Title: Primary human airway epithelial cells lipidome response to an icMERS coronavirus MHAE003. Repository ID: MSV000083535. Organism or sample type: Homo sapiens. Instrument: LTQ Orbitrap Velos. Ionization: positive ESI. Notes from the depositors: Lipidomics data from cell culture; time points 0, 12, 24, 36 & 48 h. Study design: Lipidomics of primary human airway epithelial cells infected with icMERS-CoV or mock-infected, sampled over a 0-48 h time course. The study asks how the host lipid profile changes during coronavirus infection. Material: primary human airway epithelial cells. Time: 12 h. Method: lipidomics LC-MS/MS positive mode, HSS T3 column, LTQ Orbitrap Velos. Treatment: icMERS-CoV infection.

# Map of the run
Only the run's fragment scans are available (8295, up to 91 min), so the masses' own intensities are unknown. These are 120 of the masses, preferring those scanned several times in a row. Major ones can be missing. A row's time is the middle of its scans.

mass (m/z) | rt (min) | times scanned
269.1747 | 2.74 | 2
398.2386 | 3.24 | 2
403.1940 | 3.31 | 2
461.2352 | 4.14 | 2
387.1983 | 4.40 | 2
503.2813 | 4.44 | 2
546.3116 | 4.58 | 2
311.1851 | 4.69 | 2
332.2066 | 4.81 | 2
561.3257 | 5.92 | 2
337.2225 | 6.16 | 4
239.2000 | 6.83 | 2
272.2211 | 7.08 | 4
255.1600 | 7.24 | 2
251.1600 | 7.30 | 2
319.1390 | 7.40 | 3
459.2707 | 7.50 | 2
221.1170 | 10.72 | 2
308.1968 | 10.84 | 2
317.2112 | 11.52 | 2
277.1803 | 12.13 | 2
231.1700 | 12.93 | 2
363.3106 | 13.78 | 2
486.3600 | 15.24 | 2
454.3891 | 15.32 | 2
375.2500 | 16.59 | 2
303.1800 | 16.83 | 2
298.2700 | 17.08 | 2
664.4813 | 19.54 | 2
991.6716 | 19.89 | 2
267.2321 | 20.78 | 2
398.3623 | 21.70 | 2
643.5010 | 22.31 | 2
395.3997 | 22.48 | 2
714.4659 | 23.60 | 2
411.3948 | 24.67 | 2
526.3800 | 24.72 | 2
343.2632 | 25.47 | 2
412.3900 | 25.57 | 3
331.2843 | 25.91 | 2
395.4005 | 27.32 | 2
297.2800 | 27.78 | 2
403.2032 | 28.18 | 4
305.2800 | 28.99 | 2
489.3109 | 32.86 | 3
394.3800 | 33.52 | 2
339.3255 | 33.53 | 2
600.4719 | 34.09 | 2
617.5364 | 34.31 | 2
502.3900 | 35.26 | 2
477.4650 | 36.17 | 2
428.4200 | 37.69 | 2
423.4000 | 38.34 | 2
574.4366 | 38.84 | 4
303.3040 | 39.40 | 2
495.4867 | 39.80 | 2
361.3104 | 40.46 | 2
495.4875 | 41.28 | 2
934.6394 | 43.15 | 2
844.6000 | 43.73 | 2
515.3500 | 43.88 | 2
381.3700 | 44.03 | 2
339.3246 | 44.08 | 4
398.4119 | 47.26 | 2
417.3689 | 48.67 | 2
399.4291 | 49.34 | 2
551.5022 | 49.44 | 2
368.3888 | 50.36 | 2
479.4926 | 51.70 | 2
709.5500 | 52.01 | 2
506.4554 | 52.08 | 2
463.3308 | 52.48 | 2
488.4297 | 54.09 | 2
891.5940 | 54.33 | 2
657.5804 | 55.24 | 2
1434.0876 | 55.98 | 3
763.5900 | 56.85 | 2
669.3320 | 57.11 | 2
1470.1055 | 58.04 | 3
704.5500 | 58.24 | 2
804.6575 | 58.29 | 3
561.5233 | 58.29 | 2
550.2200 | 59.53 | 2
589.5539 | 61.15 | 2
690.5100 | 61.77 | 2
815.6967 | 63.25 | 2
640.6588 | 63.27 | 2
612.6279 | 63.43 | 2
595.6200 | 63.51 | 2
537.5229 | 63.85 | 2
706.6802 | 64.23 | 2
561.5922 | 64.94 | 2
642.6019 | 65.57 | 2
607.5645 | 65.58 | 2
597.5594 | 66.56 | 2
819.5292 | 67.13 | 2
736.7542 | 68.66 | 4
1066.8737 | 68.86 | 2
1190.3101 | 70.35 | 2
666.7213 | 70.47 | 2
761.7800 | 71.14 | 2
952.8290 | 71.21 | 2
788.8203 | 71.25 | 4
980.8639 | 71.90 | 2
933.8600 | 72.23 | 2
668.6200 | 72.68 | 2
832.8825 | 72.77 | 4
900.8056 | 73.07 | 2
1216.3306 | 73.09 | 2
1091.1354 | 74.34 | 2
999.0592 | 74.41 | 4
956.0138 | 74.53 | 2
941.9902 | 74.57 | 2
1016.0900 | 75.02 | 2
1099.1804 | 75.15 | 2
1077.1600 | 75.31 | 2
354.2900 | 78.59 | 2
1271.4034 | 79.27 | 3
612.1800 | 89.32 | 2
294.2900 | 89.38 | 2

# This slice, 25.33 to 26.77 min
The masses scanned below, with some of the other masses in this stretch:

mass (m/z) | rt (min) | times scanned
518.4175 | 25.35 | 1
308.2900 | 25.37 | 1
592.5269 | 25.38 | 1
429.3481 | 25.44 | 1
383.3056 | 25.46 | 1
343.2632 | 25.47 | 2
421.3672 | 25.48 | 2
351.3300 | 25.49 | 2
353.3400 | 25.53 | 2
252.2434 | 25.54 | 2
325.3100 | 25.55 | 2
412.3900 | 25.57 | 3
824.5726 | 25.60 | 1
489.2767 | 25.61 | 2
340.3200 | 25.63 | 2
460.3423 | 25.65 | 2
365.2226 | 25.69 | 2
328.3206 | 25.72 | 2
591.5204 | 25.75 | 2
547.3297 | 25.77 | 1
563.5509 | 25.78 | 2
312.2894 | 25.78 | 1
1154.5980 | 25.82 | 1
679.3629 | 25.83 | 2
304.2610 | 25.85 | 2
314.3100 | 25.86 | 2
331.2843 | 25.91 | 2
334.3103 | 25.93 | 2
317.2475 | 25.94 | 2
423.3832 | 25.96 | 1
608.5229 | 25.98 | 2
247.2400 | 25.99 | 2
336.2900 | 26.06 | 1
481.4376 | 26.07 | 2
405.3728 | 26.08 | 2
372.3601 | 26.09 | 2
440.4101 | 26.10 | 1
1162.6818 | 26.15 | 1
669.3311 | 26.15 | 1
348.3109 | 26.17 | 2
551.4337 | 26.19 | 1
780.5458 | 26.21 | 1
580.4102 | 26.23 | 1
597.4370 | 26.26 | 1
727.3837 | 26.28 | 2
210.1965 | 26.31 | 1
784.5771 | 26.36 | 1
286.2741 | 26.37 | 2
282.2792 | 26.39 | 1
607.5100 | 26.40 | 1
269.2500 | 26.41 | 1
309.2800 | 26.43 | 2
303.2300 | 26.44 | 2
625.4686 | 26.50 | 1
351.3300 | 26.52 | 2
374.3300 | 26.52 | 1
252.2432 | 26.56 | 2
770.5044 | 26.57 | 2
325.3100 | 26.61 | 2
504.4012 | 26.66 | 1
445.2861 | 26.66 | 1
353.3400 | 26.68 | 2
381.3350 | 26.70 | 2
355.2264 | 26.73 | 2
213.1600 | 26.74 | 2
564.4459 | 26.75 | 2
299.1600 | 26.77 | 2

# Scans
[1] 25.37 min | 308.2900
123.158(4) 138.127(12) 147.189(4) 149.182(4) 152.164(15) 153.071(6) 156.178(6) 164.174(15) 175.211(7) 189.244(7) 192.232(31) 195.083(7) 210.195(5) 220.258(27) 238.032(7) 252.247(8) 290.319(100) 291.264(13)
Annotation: Neutral losses: NH3 to 291.264. No confident formula. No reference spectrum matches.

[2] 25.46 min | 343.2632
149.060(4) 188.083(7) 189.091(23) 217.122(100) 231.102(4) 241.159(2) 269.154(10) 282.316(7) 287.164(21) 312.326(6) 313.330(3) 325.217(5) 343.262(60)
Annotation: Ranked ion formulas (unconfirmed): C23H35O2+ 0.35. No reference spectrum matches.

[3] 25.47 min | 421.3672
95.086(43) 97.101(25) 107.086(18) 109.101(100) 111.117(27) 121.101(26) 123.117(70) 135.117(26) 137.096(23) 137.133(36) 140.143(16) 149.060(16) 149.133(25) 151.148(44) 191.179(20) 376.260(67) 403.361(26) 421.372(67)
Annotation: By mass alone: 151.148 C11H19+, 149.133 C11H17+, 140.143 C9H18N+, 137.133 C10H17+, 135.117 C10H15+, 123.117 C9H15+, 121.101 C9H13+, 111.117 C8H15+, 109.101 C8H13+, 107.086 C8H11+, 97.101 C7H13+, 95.086 C7H11+. No confident formula. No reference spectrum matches.

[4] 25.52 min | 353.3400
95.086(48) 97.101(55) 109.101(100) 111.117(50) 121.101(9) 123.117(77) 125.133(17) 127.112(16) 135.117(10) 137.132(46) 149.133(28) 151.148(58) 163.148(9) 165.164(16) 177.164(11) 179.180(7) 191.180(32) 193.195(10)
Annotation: Likely formula C23H44O2 ([M+H]+, ion C23H45O2+).
Peak assignments:
  193.195 C14H25+ (C9H20O2 lost)
  191.180 C14H23+
  179.180 C13H23+ (C10H22O2 lost)
  177.164 C13H21+
  165.164 C12H21+ (C11H24O2 lost)
  163.148 C12H19+
  151.148 C11H19+
  149.133 C11H17+
  137.132 C10H17+
  135.117 C10H15+
  127.112 C8H15O+
  125.133 C9H17+
  123.117 C9H15+
  121.101 C9H13+
  111.117 C8H15+
  109.101 C8H13+
  97.101 C7H13+
  95.086 C7H11+

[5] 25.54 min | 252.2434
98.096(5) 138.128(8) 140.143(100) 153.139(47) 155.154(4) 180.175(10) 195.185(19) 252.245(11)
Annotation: Likely formula C15H29N3 ([M+H]+, ion C15H30N3+).
Peak assignments:
  252.245 C15H30N3+ precursor
  195.185 C12H23N2+ (C3H7N lost)
  180.175 C12H22N+ (C3H8N2 lost)
  153.139 C9H17N2+ (C6H13N lost)
  140.143 C9H18N+ (C6H12N2 lost)
  138.128 C9H16N+ (C6H14N2 lost)
  98.096 C6H12N+ (C9H18N2 lost)

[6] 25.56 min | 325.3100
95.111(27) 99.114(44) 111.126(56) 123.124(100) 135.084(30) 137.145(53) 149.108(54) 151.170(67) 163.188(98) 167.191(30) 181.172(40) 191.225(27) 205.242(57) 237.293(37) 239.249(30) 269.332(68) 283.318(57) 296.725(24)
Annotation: Ion formula C21H41O2+; adduct and structure open. This scan alone may not settle the call. Much of the strong signal is not assigned to this ion.

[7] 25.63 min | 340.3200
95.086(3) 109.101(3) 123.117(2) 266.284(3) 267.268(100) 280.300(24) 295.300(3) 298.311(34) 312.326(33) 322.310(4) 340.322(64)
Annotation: Likely formula C21H41NO2 ([M+H]+, ion C21H42NO2+).
Peak assignments:
  340.322 C21H42NO2+ precursor
  312.326 C20H42NO+ (CO lost)
  298.311 C19H40NO+ (C2H2O lost)
  280.300 C19H38N+ (C2H4O2 lost)
  267.268 C18H35O+ (C3H7NO lost)

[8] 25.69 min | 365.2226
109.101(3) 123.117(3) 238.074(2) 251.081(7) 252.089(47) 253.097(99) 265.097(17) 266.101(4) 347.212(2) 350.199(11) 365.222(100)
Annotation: Likely formula C23H28N2O2 ([M+H]+, ion C23H29N2O2+). Class: Anthracenes.
Peak assignments:
  365.222 C23H29N2O2+ precursor
  350.199 C22H26N2O2+•
  265.097 C16H13N2O2+ (C7H16 lost)
  253.097 C15H13N2O2+ (C8H16 lost)
  252.089 C15H12N2O2+•
  251.081 C15H11N2O2+ (C8H18 lost)
Ranked candidates for C23H28N2O2 [M+H]+:
  1-(methylamino)-4-(octylamino)anthracene-9,10-dione, CCCCCCCCNc1ccc(NC)c2c1C(=O)c1ccccc1C2=O: 0.47
  1-(2-ethylhexylamino)-4-(methylamino)anthracene-9,10-dione, CCCCC(CC)CNc1ccc(NC)c2c1C(=O)c1ccccc1C2=O: 0.18
  none of these: 0.35

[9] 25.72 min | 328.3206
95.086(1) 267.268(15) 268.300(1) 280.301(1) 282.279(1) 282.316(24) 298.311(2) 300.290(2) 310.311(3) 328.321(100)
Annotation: Likely formula C20H41NO2 ([M+H]+, ion C20H42NO2+).
Peak assignments:
  328.321 C20H42NO2+ precursor
  310.311 C20H40NO+ (H2O lost)
  300.290 C18H38NO2+ (C2H4 lost)
  298.311 C19H40NO+ (CH2O lost)
  282.316 C19H40N+ (CH2O2 lost)
  282.279 C18H36NO+ (C2H6O lost)
  267.268 C18H35O+ (C2H7NO lost)
Ranked candidates for C20H41NO2 [M+H]+:
  NAE 18:0, CCCCCCCCCCCCCCCCCC(=O)NCCO: 0.14
  none of these: 0.86

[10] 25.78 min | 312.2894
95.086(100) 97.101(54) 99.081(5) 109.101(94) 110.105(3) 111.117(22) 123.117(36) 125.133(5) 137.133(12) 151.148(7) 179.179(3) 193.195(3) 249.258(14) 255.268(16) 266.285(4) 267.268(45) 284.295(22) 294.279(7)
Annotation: Likely formula C19H37NO2 ([M+H]+, ion C19H38NO2+).
Peak assignments:
  294.279 C19H36NO+ (H2O lost)
  284.295 C18H38NO+ (CO lost)
  267.268 C18H35O+ (CH3NO lost)
  266.285 C18H36N+ (CH2O2 lost)
  255.268 C17H35O+ (C2H3NO lost)
  249.258 C18H33+ (CH5NO2 lost)
  151.148 C11H19+ (C8H19NO2 lost)
  137.133 C10H17+ (C9H21NO2 lost)
  125.133 C9H17+ (C10H21NO2 lost)
  123.117 C9H15+ (C10H23NO2 lost)
  111.117 C8H15+
  109.101 C8H13+
  99.081 C6H11O+
  97.101 C7H13+
  95.086 C7H11+
Ranked candidates for C19H37NO2 [M+H]+:
  CCCCCCCCCCCCCCCC(=O)CCNC=O (in silico): 0.15
  N-formyloctadecanamide, CCCCCCCCCCCCCCCCCC(=O)NC=O: 0.03
  none of these: 0.82

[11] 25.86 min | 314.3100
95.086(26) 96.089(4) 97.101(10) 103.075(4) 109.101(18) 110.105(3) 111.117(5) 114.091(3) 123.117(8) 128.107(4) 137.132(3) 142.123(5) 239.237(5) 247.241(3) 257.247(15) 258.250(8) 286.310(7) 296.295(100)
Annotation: By mass alone: 109.101 C8H13+, 97.101 C7H13+, 95.086 C7H11+. No confident formula. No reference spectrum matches.

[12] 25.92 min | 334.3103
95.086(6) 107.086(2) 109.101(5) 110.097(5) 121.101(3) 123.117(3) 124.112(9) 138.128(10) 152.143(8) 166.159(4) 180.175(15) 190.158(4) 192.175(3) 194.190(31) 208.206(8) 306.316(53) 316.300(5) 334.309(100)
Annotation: Ion formula C22H40NO+; adduct and structure open.
Peak assignments:
  334.309 C22H40NO+ precursor
  316.300 C22H38N+ (H2O lost)
  306.316 C21H40N+ (CO lost)
  208.206 C14H26N+ (C8H14O lost)
  194.190 C13H24N+ (C9H16O lost)
  192.175 C13H22N+ (C9H18O lost)
  190.158 C13H20N+ (C9H20O lost)
  180.175 C12H22N+ (C10H18O lost)
  166.159 C11H20N+ (C11H20O lost)
  152.143 C10H18N+ (C12H22O lost)
  138.128 C9H16N+ (C13H24O lost)
  124.112 C8H14N+
  123.117 C9H15+
  121.101 C9H13+
  110.097 C7H12N+
  109.101 C8H13+
  107.086 C8H11+
  95.086 C7H11+

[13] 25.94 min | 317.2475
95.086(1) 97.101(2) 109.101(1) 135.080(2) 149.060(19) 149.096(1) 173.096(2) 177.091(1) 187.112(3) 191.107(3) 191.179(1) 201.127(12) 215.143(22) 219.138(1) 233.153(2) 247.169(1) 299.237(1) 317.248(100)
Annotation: Likely formula C21H32O2 ([M+H]+, ion C21H33O2+).
Peak assignments:
  317.248 C21H33O2+ precursor
  299.237 C21H31O+ (H2O lost)
  247.169 C16H23O2+ (C5H10 lost)
  233.153 C15H21O2+ (C6H12 lost)
  219.138 C14H19O2+ (C7H14 lost)
  215.143 C15H19O+ (C6H14O lost)
  201.127 C14H17O+ (C7H16O lost)
  191.179 C14H23+ (C7H10O2 lost)
  191.107 C12H15O2+ (C9H18 lost)
  187.112 C13H15O+ (C8H18O lost)
  177.091 C11H13O2+ (C10H20 lost)
  173.096 C12H13O+ (C9H20O lost)
  149.096 C10H13O+ (C11H20O lost)
  149.060 C9H9O2+ (C12H24 lost)
  135.080 C9H11O+ (C12H22O lost)
  109.101 C8H13+
  97.101 C7H13+
  95.086 C7H11+

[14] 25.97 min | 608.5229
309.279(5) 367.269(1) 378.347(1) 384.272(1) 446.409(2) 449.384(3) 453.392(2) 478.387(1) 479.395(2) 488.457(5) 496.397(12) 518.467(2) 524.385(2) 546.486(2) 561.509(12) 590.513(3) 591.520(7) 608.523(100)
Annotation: Precursor ion composition C37H70NO5+; no structure assigned.
Peak assignments:
  608.523 C37H70NO5+ precursor
  591.520 C37H69NO4+•
  590.513 C37H68NO4+ (H2O lost)
  561.509 C36H67NO3+•
  546.486 C35H64NO3+ (C2H6O2 lost)
  518.467 C34H62O3+•
  496.397 C29H54NO5+ (C8H16 lost)
  488.457 C33H60O2+•
  479.395 C29H53NO4+•
  478.387 C29H52NO4+ (C8H18O lost)
  453.392 C28H53O4+ (C9H17NO lost)
  449.384 C28H51NO3+•
  446.409 C30H54O2+•
  309.279 C20H37O2+

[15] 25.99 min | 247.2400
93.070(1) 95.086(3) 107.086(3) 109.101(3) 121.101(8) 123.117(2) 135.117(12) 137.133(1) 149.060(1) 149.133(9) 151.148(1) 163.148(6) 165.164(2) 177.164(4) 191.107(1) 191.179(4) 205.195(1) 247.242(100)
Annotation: Ion formula C18H31+; adduct and structure open.
Peak assignments:
  247.242 C18H31+ precursor
  205.195 C15H25+ (C3H6 lost)
  191.179 C14H23+ (C4H8 lost)
  177.164 C13H21+ (C5H10 lost)
  165.164 C12H21+ (C6H10 lost)
  163.148 C12H19+ (C6H12 lost)
  151.148 C11H19+ (C7H12 lost)
  149.133 C11H17+ (C7H14 lost)
  137.133 C10H17+ (C8H14 lost)
  135.117 C10H15+ (C8H16 lost)
  123.117 C9H15+ (C9H16 lost)
  121.101 C9H13+ (C9H18 lost)
  109.101 C8H13+ (C10H18 lost)
  107.086 C8H11+ (C10H20 lost)
  95.086 C7H11+ (C11H20 lost)
  93.070 C7H9+ (C11H22 lost)

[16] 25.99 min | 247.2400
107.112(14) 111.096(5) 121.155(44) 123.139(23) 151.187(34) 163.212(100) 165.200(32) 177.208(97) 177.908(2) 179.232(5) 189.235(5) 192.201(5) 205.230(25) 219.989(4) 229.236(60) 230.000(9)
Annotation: Ion formula C18H31+; adduct and structure open. This scan alone may not settle the call. Much of the strong signal is not assigned to this ion.

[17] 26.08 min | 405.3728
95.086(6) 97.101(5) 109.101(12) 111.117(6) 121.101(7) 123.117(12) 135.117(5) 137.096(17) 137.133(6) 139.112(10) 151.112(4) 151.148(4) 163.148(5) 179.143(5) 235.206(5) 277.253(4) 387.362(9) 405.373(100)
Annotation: Ion formula probably C27H49O2+.
Peak assignments:
  405.373 C27H49O2+ precursor
  387.362 C27H47O+ (H2O lost)
  277.253 C19H33O+ (C8H16O lost)
  235.206 C16H27O+ (C11H22O lost)
  179.143 C12H19O+
  163.148 C12H19+
  151.148 C11H19+
  151.112 C10H15O+
  139.112 C9H15O+
  137.133 C10H17+
  137.096 C9H13O+
  135.117 C10H15+
  123.117 C9H15+
  121.101 C9H13+
  111.117 C8H15+
  109.101 C8H13+
  97.101 C7H13+
  95.086 C7H11+

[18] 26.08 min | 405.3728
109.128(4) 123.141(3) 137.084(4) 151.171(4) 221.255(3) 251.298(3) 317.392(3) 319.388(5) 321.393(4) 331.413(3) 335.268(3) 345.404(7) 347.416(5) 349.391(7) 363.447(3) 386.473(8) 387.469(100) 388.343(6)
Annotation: Ion formula probably C27H49O2+. This scan alone may not settle the call. Much of the strong signal is not assigned to this ion.

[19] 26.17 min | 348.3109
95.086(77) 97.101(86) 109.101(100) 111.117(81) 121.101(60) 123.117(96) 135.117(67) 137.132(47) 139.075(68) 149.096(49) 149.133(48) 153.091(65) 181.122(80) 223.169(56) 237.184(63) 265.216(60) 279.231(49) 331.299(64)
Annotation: Ion formula probably C19H42NO4+. Another ion of the same compound would help confirm this.
Peak assignments:
  181.122 C11H17O2+
  153.091 C9H13O2+
  149.133 C11H17+
  149.096 C10H13O+
  139.075 C8H11O2+
  137.132 C10H17+
  135.117 C10H15+
  123.117 C9H15+
  121.101 C9H13+
  111.117 C8H15+
  109.101 C8H13+
  97.101 C7H13+
  95.086 C7H11+

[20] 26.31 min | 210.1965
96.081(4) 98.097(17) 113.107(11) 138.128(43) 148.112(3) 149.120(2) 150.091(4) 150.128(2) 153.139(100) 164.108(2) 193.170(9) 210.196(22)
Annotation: Likely formula C12H23N3 ([M+H]+, ion C12H24N3+).
Peak assignments:
  210.196 C12H24N3+ precursor
  193.170 C12H21N2+ (NH3 lost)
  153.139 C9H17N2+ (C3H7N lost)
  138.128 C9H16N+ (C3H8N2 lost)
  113.107 C6H13N2+ (C6H11N lost)
  98.097 C6H12N+ (C6H12N2 lost)

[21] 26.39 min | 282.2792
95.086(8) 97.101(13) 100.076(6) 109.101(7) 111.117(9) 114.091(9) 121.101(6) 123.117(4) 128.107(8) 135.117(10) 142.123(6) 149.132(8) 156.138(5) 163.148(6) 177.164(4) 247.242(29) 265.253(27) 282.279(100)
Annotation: Tentatively the lipid FA 18:1 amide (C18H35NO, [M+H]+).
Peak assignments:
  282.279 C18H36NO+ precursor
  265.253 C18H33O+ (NH3 lost)
  247.242 C18H31+ (H2O + NH3 lost)
  156.138 C9H18NO+ (C9H18 lost)
  149.132 C11H17+
  142.123 C8H16NO+ (C10H20 lost)
  135.117 C10H15+
  128.107 C7H14NO+ (C11H22 lost)
  123.117 C9H15+ (C9H21NO lost)
  121.101 C9H13+
  114.091 C6H12NO+ (C12H24 lost)
  111.117 C8H15+ (C10H21NO lost)
  109.101 C8H13+ (C10H23NO lost)
  100.076 C5H10NO+ (C13H26 lost)
  97.101 C7H13+ (C11H23NO lost)
  95.086 C7H11+ (C11H25NO lost)

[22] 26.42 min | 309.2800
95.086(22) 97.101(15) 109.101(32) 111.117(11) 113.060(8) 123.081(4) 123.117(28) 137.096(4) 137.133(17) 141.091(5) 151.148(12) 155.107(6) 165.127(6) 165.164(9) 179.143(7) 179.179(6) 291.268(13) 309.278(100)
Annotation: Ion formula C20H37O2+; adduct and structure open.
Peak assignments:
  309.278 C20H37O2+ precursor
  291.268 C20H35O+ (H2O lost)
  179.179 C13H23+ (C7H14O2 lost)
  179.143 C12H19O+ (C8H18O lost)
  165.164 C12H21+ (C8H16O2 lost)
  165.127 C11H17O+ (C9H20O lost)
  155.107 C9H15O2+ (C11H22 lost)
  151.148 C11H19+ (C9H18O2 lost)
  141.091 C8H13O2+ (C12H24 lost)
  137.133 C10H17+ (C10H20O2 lost)
  137.096 C9H13O+ (C11H24O lost)
  123.117 C9H15+ (C11H22O2 lost)
  123.081 C8H11O+ (C12H26O lost)
  113.060 C6H9O2+ (C14H28 lost)
  111.117 C8H15+ (C12H22O2 lost)
  109.101 C8H13+
  97.101 C7H13+
  95.086 C7H11+

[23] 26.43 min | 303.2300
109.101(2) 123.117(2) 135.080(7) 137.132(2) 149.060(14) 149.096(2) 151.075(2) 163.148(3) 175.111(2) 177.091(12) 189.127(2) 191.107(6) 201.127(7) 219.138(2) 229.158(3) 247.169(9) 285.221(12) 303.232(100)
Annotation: Ion formula C20H31O2+; adduct and structure open.
Peak assignments:
  303.232 C20H31O2+ precursor
  285.221 C20H29O+ (H2O lost)
  247.169 C16H23O2+ (C4H8 lost)
  229.158 C16H21O+ (C4H10O lost)
  219.138 C14H19O2+ (C6H12 lost)
  201.127 C14H17O+ (C6H14O lost)
  191.107 C12H15O2+ (C8H16 lost)
  189.127 C13H17O+ (C7H14O lost)
  177.091 C11H13O2+ (C9H18 lost)
  175.111 C12H15O+ (C8H16O lost)
  163.148 C12H19+ (C8H12O2 lost)
  151.075 C9H11O2+ (C11H20 lost)
  149.096 C10H13O+ (C10H18O lost)
  149.060 C9H9O2+ (C11H22 lost)
  137.132 C10H17+ (C10H14O2 lost)
  135.080 C9H11O+ (C11H20O lost)
  123.117 C9H15+ (C11H16O2 lost)
  109.101 C8H13+ (C12H18O2 lost)

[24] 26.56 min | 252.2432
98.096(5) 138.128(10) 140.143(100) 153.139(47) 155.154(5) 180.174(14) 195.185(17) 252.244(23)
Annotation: Likely formula C15H29N3 ([M+H]+, ion C15H30N3+).
Peak assignments:
  252.244 C15H30N3+ precursor
  195.185 C12H23N2+ (C3H7N lost)
  180.174 C12H22N+ (C3H8N2 lost)
  155.154 C9H19N2+ (C6H11N lost)
  153.139 C9H17N2+ (C6H13N lost)
  140.143 C9H18N+ (C6H12N2 lost)
  138.128 C9H16N+ (C6H14N2 lost)
  98.096 C6H12N+ (C9H18N2 lost)

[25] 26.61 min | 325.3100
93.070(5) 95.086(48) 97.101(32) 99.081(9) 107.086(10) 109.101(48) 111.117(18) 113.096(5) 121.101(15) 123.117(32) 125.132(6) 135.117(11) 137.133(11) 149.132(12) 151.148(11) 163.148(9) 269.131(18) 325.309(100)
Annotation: Likely formula C21H40O2 ([M+H]+, ion C21H41O2+).
Peak assignments:
  325.309 C21H41O2+ precursor
  163.148 C12H19+
  151.148 C11H19+ (C10H22O2 lost)
  149.132 C11H17+
  137.133 C10H17+ (C11H24O2 lost)
  135.117 C10H15+
  125.132 C9H17+
  123.117 C9H15+
  121.101 C9H13+
  113.096 C7H13O+
  111.117 C8H15+
  109.101 C8H13+
  107.086 C8H11+
  99.081 C6H11O+
  97.101 C7H13+
  95.086 C7H11+
  93.070 C7H9+

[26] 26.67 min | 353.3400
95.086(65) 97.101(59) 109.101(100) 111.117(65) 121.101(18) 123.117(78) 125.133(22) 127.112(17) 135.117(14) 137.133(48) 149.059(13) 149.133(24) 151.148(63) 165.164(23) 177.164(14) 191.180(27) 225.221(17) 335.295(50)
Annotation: Likely formula C23H44O2 ([M+H]+, ion C23H45O2+).
Peak assignments:
  225.221 C15H29O+ (C8H16O lost)
  191.180 C14H23+
  177.164 C13H21+
  165.164 C12H21+ (C11H24O2 lost)
  151.148 C11H19+
  149.133 C11H17+
  137.133 C10H17+
  135.117 C10H15+
  127.112 C8H15O+
  125.133 C9H17+
  123.117 C9H15+
  121.101 C9H13+
  111.117 C8H15+
  109.101 C8H13+
  97.101 C7H13+
  95.086 C7H11+

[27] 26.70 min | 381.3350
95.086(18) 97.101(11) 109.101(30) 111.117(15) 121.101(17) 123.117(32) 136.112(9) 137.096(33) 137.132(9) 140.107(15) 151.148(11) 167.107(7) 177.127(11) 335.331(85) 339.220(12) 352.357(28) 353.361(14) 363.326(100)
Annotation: Ion formula C24H45O3+; adduct and structure open.
Peak assignments:
  363.326 C24H43O2+ (H2O lost)
  335.331 C23H43O+ (CH2O2 lost)
  177.127 C12H17O+
  167.107 C10H15O2+
  151.148 C11H19+
  137.132 C10H17+
  137.096 C9H13O+
  123.117 C9H15+
  121.101 C9H13+
  111.117 C8H15+
  109.101 C8H13+
  97.101 C7H13+
  95.086 C7H11+

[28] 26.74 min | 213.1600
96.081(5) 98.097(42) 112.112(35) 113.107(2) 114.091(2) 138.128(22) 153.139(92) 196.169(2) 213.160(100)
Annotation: Likely formula C11H20N2O2 ([M+H]+, ion C11H21N2O2+).
Peak assignments:
  213.160 C11H21N2O2+ precursor
  153.139 C9H17N2+ (C2H4O2 lost)
  138.128 C9H16N+ (C2H5NO2 lost)
  112.112 C7H14N+ (C4H7NO2 lost)
  98.097 C6H12N+ (C5H9NO2 lost)
  96.081 C6H10N+ (C5H11NO2 lost)

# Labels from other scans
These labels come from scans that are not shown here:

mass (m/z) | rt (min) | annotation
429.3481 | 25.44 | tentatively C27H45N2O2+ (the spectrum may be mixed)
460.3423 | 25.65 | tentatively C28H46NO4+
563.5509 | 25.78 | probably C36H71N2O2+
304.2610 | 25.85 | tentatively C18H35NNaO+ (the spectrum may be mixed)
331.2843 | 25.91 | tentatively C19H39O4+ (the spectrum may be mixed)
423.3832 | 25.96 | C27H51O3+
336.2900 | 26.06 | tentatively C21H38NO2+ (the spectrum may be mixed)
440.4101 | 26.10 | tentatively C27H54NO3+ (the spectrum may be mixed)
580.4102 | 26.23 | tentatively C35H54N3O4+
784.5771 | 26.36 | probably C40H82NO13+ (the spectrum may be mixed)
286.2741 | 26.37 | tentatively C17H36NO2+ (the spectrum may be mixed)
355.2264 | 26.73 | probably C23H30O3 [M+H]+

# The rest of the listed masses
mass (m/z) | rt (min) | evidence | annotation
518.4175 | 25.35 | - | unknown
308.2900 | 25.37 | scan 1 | unknown
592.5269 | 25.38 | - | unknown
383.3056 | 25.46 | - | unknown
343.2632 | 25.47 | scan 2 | unknown
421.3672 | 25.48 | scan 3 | unknown
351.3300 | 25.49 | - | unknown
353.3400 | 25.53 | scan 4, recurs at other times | probably C23H44O2 [M+H]+ (perhaps background, or a peak's tail)
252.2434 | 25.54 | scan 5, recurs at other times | probably C15H29N3 [M+H]+ (perhaps background, or a peak's tail)
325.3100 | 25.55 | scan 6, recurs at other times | probably C21H41O2+ (the spectrum may be mixed) (perhaps background, or a peak's tail)
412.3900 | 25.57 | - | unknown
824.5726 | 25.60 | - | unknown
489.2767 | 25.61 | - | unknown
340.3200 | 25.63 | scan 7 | probably C21H41NO2 [M+H]+
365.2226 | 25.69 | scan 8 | probably C23H28N2O2 [M+H]+
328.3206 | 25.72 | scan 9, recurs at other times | probably C20H41NO2 [M+H]+ (perhaps background, or a peak's tail)
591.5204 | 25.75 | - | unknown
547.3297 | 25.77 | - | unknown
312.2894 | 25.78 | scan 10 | probably C19H37NO2 [M+H]+
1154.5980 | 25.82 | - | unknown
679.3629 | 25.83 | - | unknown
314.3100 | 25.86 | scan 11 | unknown
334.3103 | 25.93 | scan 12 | C22H40NO+
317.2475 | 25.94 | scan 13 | probably C21H32O2 [M+H]+
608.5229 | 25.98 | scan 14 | C37H70NO5+
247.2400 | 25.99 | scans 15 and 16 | C18H31+
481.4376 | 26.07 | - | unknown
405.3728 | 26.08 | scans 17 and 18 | tentatively C27H49O2+
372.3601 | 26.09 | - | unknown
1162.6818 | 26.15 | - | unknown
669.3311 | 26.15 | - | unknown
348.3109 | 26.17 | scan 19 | tentatively C19H42NO4+
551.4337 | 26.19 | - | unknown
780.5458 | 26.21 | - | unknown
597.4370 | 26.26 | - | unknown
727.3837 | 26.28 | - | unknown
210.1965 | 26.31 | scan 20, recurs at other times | probably C12H23N3 [M+H]+ (perhaps background, or a peak's tail)
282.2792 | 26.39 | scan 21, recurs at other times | tentatively FA 18:1 amide, C18H35NO [M+H]+, usually a lab contaminant (perhaps background, or a peak's tail)
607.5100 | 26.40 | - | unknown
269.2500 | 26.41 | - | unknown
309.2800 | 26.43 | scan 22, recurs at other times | C20H37O2+ (perhaps background, or a peak's tail)
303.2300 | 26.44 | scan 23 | C20H31O2+
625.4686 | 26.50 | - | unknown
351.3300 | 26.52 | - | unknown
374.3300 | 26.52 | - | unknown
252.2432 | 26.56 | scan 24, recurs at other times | probably C15H29N3 [M+H]+ (perhaps background, or a peak's tail)
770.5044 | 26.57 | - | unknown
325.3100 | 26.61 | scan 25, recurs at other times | probably C21H40O2 [M+H]+ (perhaps background, or a peak's tail)
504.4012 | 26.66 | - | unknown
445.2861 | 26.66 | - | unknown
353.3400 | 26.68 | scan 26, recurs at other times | probably C23H44O2 [M+H]+ (perhaps background, or a peak's tail)
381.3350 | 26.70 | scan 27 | C24H45O3+
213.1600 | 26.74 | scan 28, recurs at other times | probably C11H20N2O2 [M+H]+ (perhaps background, or a peak's tail)
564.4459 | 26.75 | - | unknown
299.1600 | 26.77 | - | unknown